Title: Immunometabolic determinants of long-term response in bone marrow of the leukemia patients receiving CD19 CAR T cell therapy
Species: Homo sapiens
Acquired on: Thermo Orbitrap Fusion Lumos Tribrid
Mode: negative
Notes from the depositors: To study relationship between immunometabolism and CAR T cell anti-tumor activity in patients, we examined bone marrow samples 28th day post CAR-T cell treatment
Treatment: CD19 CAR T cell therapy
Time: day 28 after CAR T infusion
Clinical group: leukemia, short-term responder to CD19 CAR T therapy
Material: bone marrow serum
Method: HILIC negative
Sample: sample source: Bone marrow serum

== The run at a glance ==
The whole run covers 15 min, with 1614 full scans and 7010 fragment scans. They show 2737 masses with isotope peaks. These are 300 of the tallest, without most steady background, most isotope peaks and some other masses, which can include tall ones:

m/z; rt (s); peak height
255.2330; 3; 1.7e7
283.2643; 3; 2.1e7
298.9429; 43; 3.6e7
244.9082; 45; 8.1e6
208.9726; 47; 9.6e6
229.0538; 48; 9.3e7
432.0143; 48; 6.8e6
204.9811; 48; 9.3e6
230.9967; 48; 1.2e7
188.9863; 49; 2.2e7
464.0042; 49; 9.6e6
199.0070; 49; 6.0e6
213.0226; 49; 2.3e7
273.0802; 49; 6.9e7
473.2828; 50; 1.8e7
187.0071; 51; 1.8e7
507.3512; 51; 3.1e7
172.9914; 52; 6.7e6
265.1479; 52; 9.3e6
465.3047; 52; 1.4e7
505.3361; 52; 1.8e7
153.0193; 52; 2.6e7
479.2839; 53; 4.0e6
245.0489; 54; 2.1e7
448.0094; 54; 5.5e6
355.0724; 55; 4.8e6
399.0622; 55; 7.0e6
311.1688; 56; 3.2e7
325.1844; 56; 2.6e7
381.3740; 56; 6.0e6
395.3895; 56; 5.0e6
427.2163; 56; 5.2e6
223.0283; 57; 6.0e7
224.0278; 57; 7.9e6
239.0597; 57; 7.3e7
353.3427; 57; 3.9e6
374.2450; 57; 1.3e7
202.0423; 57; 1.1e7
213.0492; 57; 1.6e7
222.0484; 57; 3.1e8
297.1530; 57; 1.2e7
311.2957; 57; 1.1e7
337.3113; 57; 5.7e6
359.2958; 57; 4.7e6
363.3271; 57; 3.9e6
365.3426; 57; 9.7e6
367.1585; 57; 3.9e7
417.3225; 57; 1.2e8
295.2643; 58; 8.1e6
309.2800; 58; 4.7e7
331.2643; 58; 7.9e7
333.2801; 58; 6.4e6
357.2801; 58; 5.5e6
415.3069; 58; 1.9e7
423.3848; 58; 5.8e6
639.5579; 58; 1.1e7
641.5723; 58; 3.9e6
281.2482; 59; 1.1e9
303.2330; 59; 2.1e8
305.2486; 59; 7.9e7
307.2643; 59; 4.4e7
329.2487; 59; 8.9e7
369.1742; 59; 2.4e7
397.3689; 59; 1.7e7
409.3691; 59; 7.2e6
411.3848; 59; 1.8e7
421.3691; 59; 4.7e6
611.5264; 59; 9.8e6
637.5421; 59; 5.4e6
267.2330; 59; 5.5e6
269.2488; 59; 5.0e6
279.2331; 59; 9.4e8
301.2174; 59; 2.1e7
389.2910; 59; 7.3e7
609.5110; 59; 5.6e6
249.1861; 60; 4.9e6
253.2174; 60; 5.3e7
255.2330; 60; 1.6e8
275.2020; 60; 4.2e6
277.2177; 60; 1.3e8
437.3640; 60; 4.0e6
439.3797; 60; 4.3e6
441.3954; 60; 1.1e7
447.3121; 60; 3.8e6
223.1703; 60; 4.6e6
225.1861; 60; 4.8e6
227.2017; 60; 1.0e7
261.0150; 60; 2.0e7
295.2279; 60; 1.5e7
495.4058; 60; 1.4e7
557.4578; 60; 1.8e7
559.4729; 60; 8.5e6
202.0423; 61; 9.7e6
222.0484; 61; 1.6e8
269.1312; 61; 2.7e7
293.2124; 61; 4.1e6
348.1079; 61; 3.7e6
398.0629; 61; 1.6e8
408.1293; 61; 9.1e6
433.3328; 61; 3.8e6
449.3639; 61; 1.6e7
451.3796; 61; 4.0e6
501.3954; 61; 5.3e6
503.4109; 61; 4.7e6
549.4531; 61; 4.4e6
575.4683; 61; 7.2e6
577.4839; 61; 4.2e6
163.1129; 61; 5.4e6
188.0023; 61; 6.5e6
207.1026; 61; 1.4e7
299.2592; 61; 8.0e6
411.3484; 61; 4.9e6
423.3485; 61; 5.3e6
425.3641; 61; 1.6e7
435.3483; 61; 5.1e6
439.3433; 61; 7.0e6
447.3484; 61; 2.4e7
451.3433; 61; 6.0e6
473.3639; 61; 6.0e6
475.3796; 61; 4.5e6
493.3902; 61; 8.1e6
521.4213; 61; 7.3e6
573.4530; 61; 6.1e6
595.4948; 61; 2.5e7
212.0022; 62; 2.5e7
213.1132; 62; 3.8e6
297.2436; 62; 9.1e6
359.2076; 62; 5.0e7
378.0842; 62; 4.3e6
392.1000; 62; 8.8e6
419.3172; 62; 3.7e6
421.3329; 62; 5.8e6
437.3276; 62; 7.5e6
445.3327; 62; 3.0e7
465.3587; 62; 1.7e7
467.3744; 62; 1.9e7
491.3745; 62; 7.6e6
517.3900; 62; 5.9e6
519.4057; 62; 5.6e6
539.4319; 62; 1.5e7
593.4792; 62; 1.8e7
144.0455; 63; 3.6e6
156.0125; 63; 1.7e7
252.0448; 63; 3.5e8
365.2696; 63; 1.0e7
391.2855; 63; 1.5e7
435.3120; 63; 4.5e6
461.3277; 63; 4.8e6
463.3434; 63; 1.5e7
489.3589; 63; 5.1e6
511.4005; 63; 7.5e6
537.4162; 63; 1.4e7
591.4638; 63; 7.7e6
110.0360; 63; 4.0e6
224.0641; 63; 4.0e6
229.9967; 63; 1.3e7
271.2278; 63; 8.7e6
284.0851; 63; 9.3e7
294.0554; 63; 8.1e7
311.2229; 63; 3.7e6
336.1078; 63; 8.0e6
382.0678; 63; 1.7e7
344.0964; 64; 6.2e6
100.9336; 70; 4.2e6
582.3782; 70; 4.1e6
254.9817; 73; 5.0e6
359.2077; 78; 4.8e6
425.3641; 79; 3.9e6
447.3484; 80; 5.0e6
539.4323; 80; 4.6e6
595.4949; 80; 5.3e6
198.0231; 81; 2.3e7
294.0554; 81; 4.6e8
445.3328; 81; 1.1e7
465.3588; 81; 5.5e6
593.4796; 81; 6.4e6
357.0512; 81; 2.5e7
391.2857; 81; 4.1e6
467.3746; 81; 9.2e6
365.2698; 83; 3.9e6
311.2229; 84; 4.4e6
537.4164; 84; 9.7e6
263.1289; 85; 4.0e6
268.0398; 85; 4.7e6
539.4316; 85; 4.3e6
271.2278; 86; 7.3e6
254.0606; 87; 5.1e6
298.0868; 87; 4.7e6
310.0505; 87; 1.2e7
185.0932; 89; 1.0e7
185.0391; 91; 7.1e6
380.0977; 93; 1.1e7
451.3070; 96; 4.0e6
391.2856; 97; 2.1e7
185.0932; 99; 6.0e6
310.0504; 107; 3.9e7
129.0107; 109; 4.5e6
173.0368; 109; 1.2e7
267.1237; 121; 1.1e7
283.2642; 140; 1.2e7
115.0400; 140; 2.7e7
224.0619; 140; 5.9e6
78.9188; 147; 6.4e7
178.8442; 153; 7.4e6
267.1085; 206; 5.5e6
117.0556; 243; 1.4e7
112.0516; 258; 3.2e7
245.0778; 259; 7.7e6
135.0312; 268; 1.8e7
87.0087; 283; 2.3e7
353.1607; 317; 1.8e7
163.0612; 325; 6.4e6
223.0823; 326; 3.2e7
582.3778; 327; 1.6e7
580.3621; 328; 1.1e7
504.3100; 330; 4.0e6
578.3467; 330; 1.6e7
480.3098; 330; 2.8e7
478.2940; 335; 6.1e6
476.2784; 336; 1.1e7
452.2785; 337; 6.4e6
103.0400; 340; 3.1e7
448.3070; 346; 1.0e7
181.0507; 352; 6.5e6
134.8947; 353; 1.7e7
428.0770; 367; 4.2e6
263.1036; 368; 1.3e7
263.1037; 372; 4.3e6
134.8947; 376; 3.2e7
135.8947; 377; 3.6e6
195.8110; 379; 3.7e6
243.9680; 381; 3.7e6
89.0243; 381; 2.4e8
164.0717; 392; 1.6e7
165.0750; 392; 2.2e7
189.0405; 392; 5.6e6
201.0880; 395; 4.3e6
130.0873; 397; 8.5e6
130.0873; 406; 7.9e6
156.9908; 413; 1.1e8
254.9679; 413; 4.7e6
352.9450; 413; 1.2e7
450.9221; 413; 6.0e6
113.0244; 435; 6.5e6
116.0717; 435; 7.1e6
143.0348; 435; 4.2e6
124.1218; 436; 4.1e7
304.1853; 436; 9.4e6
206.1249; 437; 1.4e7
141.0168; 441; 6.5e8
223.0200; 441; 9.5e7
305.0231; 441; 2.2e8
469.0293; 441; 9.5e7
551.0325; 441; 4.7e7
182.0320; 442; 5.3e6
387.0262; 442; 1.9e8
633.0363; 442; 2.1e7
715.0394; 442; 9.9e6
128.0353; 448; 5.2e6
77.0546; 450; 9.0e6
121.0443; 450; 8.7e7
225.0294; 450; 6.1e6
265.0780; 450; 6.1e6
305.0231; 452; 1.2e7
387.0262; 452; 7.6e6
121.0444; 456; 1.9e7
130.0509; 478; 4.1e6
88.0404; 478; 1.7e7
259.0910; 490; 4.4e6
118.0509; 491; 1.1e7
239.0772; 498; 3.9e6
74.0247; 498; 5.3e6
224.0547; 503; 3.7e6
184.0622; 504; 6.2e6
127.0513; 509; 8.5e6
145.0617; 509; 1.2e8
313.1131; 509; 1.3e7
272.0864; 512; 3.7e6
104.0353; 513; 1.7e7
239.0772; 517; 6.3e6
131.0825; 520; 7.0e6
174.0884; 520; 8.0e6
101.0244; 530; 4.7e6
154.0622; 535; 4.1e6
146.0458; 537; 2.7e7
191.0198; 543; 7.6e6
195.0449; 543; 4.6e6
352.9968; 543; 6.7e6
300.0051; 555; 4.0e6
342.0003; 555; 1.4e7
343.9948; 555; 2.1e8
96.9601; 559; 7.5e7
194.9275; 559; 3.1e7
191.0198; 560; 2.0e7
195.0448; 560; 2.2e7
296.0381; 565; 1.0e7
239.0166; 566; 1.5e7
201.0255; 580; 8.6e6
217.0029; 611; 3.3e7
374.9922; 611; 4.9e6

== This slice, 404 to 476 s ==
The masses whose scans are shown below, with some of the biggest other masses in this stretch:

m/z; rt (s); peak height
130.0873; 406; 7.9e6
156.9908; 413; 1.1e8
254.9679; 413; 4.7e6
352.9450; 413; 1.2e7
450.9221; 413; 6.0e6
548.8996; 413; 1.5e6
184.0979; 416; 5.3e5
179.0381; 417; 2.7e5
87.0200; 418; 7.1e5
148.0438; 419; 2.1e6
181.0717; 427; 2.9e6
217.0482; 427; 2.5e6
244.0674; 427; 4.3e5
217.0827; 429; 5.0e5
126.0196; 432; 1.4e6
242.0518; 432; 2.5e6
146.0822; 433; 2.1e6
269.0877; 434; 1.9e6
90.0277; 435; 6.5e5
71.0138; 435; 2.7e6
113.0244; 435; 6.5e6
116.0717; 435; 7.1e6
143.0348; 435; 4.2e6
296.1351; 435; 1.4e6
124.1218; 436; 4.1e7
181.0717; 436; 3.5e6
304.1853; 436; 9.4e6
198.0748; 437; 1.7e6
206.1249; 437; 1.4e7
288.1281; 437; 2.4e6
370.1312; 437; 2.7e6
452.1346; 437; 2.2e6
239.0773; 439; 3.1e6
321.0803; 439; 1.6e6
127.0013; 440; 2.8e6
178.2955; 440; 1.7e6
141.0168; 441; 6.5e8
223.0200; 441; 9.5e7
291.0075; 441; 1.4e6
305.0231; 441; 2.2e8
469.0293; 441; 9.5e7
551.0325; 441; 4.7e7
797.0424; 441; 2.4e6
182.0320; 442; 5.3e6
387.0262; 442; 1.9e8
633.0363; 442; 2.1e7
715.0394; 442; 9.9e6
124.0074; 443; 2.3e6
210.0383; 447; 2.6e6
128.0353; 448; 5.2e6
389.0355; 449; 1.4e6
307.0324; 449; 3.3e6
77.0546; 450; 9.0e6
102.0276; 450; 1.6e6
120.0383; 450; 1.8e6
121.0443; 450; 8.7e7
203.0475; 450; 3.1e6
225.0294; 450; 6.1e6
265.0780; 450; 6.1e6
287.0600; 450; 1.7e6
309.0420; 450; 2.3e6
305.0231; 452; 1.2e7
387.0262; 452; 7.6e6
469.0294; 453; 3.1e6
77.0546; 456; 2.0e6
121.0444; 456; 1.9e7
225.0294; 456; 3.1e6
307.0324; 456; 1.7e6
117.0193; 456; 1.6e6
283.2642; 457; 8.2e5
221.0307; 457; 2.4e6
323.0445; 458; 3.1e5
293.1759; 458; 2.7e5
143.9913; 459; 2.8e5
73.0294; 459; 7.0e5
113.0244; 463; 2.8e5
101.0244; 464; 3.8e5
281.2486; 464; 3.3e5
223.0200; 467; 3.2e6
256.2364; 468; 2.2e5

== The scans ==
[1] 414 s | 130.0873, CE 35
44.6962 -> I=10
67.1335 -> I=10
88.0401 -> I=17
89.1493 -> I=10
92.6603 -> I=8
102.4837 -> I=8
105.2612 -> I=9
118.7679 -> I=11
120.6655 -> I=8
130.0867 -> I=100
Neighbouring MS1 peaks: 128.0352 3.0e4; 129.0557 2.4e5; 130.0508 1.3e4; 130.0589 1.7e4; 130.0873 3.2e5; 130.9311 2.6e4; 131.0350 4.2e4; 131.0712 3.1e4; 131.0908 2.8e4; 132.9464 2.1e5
Ion formula C6H12NO2-; adduct and structure open. This scan alone may not settle the call.

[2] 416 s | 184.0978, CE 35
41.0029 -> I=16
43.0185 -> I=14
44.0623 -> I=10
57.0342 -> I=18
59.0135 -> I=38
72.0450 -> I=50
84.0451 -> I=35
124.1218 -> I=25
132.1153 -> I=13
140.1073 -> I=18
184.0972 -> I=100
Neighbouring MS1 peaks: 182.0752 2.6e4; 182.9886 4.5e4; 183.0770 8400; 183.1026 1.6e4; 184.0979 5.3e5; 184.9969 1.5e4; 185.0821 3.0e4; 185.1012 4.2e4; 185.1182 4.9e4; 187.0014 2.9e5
Ion C9H14NO3-, likely [M-H]- of C9H15NO3; structure open. Estimated probability 0.93.
Assigned peaks:
- 41.0029: C2HO-
- 43.0185: C2H3O-
- 57.0342: C3H5O-
- 59.0135: C2H3O2-
- 72.0450: C3H6NO-
- 84.0451: C4H6NO-
- 140.1073: C8H14NO- loss of CO2
- 184.0972: precursor

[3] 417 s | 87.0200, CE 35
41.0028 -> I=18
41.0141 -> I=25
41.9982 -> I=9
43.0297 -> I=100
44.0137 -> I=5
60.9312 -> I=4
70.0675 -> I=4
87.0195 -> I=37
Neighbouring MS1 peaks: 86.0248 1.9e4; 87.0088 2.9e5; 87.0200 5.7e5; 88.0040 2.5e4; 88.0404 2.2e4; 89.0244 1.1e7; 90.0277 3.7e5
Ion formula C2H3N2O2-; adduct and structure open. Estimated probability 0.99. Likely class: Carboxylic acids and derivatives.
Assigned peaks:
- 41.9982: CNO- loss of CH3NO
- 44.0137: CH2NO- loss of HNCO
- 87.0195: precursor

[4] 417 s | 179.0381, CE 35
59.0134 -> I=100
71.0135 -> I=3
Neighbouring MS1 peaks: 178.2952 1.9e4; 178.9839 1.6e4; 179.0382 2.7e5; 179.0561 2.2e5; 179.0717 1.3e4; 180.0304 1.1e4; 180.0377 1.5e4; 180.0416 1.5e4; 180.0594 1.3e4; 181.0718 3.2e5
Ion C6H11O4S-, likely [M-H]- of C6H12O4S; structure open. Estimated probability 0.97. Likely class: Organooxygen compounds.
Assigned peaks:
- 59.0134: C2H3O2-

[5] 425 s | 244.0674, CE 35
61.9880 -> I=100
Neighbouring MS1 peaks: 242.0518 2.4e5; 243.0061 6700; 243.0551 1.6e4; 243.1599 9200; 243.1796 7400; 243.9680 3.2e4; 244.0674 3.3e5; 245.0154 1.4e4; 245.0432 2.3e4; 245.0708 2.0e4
Ion formula probably C6H14NO9-. Estimated probability 0.83.

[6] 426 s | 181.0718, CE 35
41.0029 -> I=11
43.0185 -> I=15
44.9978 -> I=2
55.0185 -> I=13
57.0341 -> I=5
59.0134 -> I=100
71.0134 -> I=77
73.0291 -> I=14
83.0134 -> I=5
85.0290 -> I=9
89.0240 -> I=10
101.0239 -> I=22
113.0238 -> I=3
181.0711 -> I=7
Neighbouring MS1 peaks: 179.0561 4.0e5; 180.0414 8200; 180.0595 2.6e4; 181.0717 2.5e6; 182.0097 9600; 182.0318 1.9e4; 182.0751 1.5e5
Level 3: C6H14O6 | [M-H]- | Mannitol or isomer | OCC(O)C(O)C(O)C(O)CO.
Assigned peaks:
- 41.0029: C2HO-
- 43.0185: C2H3O-
- 44.9978: CHO2-
- 55.0185: C3H3O-
- 57.0341: C3H5O-
- 59.0134: C2H3O2-
- 71.0134: C3H3O2-
- 73.0291: C3H5O2-
- 83.0134: C4H3O2-
- 85.0290: C4H5O2-
- 89.0240: C3H5O3- loss of C3H8O3
- 101.0239: C4H5O3-
- 113.0238: C5H5O3-
- 181.0711: precursor

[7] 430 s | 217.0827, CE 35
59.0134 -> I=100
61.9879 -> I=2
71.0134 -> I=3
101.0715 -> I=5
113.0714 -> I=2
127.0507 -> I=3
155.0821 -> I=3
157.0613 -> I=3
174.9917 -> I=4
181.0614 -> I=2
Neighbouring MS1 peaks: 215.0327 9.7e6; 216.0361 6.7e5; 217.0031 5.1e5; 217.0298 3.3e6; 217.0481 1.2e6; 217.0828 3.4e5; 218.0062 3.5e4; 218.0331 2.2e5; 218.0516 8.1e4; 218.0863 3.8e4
Tentative formulas, best first: C8H13N2O5- 0.92. The first would be C8H14N2O5 as [M-H]-. If C8H13N2O5-: peaks explained: 101.0715 C4H9N2O-, 59.0134 C2H3O2-. The spectrum may be mixed.

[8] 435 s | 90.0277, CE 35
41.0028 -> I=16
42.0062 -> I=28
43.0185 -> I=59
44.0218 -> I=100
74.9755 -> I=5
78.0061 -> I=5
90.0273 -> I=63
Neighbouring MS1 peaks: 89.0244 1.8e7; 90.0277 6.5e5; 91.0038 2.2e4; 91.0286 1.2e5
Ion formula C3H5O3-; adduct and structure open. What was isolated is the M+1 isotope of that ion.

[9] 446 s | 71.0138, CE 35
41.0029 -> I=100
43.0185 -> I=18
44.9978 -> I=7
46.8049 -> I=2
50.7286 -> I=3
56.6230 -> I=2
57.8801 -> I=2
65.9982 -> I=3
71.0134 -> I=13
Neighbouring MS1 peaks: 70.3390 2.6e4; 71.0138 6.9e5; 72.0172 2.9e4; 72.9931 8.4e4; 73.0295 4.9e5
[M-H]- of C3H4O2; best candidate, uncertain: Acrylic acid, C=CC(=O)O. Estimated probability 0.59.
Candidates for C3H4O2 [M-H]-, with the chance of each:
- Acrylic acid, C=CC(=O)O 0.59
- none of these 0.41
Assigned peaks:
- 41.0029: C2HO- loss of CH2O
- 43.0185: C2H3O- loss of CO
- 44.9978: CHO2- loss of C2H2
- 71.0134: precursor

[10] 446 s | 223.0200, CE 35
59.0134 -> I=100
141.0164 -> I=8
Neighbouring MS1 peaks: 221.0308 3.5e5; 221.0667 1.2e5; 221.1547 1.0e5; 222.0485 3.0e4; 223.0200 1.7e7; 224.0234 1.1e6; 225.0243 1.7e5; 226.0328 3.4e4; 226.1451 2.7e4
Likely salt cluster ion: C6H9O6Na2-. Estimated probability 0.97.

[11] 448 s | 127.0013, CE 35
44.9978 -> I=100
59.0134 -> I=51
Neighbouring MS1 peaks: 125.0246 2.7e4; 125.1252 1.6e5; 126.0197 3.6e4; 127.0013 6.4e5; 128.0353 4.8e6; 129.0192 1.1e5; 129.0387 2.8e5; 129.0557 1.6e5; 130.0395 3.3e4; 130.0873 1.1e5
Likely salt cluster ion: C3H4O4Na-. Estimated probability 0.97.

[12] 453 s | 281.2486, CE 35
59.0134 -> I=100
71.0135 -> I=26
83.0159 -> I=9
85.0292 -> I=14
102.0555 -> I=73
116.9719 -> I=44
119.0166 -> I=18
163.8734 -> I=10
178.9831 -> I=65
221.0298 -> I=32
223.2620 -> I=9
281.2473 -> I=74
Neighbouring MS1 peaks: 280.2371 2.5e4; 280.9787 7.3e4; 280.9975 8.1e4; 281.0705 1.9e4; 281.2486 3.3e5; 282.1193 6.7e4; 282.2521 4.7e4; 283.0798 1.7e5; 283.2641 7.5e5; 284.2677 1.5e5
A weak lead: FA 18:1, C18H34O2, [M-H]-. Some main peaks are unassigned, so the spectrum may be mixed.

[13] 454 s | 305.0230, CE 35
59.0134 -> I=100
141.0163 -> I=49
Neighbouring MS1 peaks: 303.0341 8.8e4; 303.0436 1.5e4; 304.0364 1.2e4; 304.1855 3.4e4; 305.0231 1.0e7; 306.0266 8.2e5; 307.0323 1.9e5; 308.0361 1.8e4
Likely salt cluster ion: C8H12O8Na3-. Estimated probability 0.97.

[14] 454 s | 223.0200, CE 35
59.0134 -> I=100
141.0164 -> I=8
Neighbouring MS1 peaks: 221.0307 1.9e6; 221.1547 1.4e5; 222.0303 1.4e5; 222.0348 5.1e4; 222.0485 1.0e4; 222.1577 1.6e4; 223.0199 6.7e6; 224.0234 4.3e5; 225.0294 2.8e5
Likely salt cluster ion: C6H9O6Na2-. Estimated probability 0.97.

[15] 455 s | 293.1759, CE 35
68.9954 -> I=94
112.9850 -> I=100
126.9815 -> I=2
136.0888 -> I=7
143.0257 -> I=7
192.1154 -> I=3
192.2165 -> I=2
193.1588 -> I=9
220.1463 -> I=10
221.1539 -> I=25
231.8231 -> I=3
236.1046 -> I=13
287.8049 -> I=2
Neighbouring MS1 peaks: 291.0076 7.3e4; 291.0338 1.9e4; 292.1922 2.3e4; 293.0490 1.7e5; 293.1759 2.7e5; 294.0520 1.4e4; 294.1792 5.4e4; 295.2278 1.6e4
Ion formula probably C17H25O4-. The call may need more than this one scan. Some main peaks are unassigned, so the spectrum may be mixed.

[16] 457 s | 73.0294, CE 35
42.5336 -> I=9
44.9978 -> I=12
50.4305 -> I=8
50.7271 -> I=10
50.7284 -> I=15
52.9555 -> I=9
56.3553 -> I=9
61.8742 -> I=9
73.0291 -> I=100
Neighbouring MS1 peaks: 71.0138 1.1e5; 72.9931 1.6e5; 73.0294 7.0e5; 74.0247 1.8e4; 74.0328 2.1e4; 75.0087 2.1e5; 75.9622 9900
Ion formula C3H5O2-; adduct and structure open. This scan alone may not settle the call.

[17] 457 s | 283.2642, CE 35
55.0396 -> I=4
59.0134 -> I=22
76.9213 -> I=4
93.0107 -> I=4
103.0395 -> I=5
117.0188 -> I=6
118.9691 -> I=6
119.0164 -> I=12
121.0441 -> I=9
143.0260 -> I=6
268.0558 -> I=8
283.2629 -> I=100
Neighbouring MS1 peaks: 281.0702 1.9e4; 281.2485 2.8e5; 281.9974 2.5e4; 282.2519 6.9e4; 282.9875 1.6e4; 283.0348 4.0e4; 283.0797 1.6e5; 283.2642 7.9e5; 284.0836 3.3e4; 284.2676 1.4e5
Ion C18H35O2-, likely [M-H]- of C18H36O2; structure open.

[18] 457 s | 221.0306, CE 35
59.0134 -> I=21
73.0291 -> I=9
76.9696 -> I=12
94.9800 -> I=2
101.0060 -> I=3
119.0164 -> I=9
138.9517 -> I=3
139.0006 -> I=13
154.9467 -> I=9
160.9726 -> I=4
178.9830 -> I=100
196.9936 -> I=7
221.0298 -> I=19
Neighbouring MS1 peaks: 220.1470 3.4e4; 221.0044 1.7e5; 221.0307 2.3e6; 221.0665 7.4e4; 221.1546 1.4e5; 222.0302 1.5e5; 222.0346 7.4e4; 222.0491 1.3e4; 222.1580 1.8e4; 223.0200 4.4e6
Precursor loses C3H6 to 178.9830. Fragments with one fitting formula: 73.0291 C3H5O2-, 59.0134 C2H3O2-. Tentative formulas, best first: C8H13O3S2- 0.38.

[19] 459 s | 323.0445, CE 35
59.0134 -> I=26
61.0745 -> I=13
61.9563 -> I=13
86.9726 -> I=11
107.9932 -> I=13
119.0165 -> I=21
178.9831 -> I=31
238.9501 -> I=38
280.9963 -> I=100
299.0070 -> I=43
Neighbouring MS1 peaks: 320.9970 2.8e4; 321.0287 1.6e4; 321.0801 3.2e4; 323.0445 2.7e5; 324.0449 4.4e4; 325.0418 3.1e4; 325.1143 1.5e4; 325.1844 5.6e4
Precursor loses C3H6 to 280.9963. Fragments with one fitting formula: 59.0134 C2H3O2-.

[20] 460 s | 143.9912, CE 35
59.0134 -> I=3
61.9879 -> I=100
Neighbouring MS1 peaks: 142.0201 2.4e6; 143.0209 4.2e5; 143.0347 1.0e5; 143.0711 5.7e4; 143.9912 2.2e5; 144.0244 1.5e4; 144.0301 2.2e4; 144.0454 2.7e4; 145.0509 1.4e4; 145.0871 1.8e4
Likely salt cluster ion: C2H3NO5Na-. Estimated probability 0.97.

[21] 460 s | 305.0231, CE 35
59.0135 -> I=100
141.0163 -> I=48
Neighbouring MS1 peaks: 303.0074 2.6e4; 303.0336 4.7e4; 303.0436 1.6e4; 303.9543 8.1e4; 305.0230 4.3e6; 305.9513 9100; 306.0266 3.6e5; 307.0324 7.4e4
Likely salt cluster ion: C8H12O8Na3-. Estimated probability 0.97.

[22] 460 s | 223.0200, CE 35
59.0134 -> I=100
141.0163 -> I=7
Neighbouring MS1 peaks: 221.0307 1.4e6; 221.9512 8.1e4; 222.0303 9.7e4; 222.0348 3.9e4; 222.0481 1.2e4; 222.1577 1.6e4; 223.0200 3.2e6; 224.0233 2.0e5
Likely salt cluster ion: C6H9O6Na2-. Estimated probability 0.97.

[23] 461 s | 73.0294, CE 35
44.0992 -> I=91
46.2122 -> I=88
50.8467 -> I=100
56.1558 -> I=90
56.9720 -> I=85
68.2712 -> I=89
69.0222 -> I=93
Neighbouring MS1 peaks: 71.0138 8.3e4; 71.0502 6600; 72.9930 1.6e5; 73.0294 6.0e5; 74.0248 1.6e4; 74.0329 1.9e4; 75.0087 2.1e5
Ion formula C3H5O2-; adduct and structure open. This scan alone may not settle the call. Some main peaks are unassigned, so the spectrum may be mixed.

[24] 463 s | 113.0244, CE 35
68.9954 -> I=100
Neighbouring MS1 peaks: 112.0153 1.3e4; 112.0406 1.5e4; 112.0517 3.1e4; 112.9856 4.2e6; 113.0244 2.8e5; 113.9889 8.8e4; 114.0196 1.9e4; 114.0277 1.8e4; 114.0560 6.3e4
Ion C5H5O3-, likely [M-H]- of C5H6O3; structure open. Some main peaks are unassigned, so the spectrum may be mixed. The spectrum may be mixed.

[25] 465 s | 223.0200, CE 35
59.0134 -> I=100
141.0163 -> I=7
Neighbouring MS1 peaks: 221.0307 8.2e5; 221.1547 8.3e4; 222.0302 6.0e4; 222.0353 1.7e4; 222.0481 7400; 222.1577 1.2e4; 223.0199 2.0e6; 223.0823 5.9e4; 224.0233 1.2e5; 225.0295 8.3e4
Likely salt cluster ion: C6H9O6Na2-. Estimated probability 0.97.

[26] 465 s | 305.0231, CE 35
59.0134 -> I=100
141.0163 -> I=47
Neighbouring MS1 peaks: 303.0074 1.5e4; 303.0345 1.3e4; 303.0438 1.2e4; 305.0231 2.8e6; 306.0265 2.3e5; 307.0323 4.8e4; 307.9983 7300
Likely salt cluster ion: C8H12O8Na3-. Estimated probability 0.97.

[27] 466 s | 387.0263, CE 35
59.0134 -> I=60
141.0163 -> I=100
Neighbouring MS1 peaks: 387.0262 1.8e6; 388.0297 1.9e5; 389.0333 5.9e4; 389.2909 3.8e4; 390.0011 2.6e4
Likely salt cluster ion: C10H15O10Na4-. Estimated probability 0.86.

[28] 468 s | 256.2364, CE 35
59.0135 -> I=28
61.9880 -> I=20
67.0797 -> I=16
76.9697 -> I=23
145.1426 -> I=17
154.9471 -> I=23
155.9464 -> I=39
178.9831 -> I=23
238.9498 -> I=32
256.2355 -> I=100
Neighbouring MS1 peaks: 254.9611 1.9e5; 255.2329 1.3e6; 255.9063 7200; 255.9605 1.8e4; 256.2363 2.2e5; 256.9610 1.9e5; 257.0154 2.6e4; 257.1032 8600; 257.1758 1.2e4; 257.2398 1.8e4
Ion formula C16H31O2-; adduct and structure open. What was isolated is the M+1 isotope of that ion.

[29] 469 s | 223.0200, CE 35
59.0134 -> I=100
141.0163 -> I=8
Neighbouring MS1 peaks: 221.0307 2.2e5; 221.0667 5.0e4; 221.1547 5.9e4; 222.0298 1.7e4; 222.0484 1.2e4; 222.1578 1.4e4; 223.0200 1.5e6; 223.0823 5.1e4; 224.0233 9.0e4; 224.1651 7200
Likely salt cluster ion: C6H9O6Na2-. Estimated probability 0.97.

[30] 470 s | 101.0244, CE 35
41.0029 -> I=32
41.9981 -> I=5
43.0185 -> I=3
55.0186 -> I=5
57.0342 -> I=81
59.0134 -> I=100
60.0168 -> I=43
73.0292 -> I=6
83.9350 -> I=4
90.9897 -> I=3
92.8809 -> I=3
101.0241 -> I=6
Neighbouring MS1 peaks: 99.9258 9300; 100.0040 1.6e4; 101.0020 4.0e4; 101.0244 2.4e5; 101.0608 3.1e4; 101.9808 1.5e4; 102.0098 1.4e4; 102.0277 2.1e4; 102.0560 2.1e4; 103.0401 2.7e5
Ion formula C4H5O3-; adduct and structure open. Estimated probability 1.00.
Assigned peaks:
- 41.0029: C2HO- loss of C2H4O2
- 55.0186: C3H3O- loss of CH2O2
- 57.0342: C3H5O- loss of CO2
- 59.0134: C2H3O2- loss of C2H2O
- 73.0292: C3H5O2- loss of CO
- 101.0241: precursor

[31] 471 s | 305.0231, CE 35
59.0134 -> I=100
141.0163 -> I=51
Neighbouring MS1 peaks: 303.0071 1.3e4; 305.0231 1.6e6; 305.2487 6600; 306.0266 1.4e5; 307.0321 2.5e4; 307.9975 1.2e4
Likely salt cluster ion: C8H12O8Na3-. Estimated probability 0.97.

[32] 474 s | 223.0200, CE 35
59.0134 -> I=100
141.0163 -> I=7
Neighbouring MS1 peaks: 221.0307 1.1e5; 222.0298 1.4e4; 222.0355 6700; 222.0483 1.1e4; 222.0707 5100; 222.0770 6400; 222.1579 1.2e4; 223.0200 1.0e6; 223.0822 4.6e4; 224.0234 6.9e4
Likely salt cluster ion: C6H9O6Na2-. Estimated probability 0.97.

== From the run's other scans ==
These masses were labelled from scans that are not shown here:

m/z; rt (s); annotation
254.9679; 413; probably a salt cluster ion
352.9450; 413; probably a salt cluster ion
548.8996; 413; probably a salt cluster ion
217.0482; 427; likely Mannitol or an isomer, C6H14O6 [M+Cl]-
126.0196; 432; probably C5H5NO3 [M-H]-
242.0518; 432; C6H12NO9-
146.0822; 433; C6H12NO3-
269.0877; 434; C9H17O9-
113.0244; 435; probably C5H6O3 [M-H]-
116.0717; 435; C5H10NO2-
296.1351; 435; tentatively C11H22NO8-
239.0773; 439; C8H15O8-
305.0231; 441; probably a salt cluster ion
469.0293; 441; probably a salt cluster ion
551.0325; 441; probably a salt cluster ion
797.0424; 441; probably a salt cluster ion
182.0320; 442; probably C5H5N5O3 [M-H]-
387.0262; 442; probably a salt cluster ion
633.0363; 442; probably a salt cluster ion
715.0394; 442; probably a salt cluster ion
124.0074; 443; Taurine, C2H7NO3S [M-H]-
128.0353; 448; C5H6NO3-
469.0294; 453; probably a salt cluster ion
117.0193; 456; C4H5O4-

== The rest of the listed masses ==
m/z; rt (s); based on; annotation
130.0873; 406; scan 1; probably C6H12NO2-
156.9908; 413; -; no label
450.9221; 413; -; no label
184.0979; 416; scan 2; probably C9H15NO3 [M-H]-
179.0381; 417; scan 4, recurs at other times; probably C6H12O4S [M-H]- (perhaps background, or a peak's tail)
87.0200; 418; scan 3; C2H3N2O2-
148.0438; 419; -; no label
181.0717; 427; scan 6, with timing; probably [M-H]- of the molecule that gives 217.0482 (likely Mannitol or an isomer)
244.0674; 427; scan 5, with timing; probably [M+NO3]- of the molecule that gives 217.0482 (likely Mannitol or an isomer)
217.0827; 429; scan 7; no label
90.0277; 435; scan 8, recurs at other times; perhaps an isotope peak of C3H5O3- (perhaps background, or a peak's tail)
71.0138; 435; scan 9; tentatively Acrylic acid, C3H4O2 [M-H]-
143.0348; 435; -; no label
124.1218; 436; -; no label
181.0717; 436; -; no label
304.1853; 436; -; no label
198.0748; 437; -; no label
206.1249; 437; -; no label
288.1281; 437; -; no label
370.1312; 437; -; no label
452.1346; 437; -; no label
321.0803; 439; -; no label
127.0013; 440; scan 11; probably a salt cluster ion
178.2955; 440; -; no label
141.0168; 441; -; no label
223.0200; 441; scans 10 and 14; probably a salt cluster ion
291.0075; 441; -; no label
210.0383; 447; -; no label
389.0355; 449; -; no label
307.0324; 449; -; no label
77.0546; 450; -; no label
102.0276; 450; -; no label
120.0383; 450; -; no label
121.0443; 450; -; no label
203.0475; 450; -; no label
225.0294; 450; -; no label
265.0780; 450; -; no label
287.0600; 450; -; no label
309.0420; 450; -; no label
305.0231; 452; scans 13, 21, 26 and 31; probably a salt cluster ion
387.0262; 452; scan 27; probably a salt cluster ion
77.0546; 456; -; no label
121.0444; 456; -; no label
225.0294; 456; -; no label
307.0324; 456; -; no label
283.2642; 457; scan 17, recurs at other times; probably C18H36O2 [M-H]- (perhaps background, or a peak's tail)
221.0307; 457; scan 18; no label
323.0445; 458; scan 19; no label
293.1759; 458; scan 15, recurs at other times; tentatively C17H25O4- (the spectrum may be mixed) (perhaps background, or a peak's tail)
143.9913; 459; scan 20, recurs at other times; probably a salt cluster ion (perhaps background, or a peak's tail)
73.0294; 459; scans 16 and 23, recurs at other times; probably C3H5O2- (perhaps background, or a peak's tail)
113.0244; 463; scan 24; probably C5H6O3 [M-H]- (the spectrum may be mixed)
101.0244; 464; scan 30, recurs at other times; C4H5O3- (perhaps background, or a peak's tail)
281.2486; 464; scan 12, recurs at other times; tentatively FA 18:1, C18H34O2 [M-H]- (the spectrum may be mixed) (perhaps background, or a peak's tail)
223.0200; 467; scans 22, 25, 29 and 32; probably a salt cluster ion
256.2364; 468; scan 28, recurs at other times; perhaps an isotope peak of C16H31O2- (perhaps background, or a peak's tail)

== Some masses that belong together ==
- At 427 s, 3 masses probably come from one molecule, likely Mannitol or an isomer (C6H14O6): 217.0482 [M+Cl]-, 181.0717 [M-H]- and 244.0674 [M+NO3]-.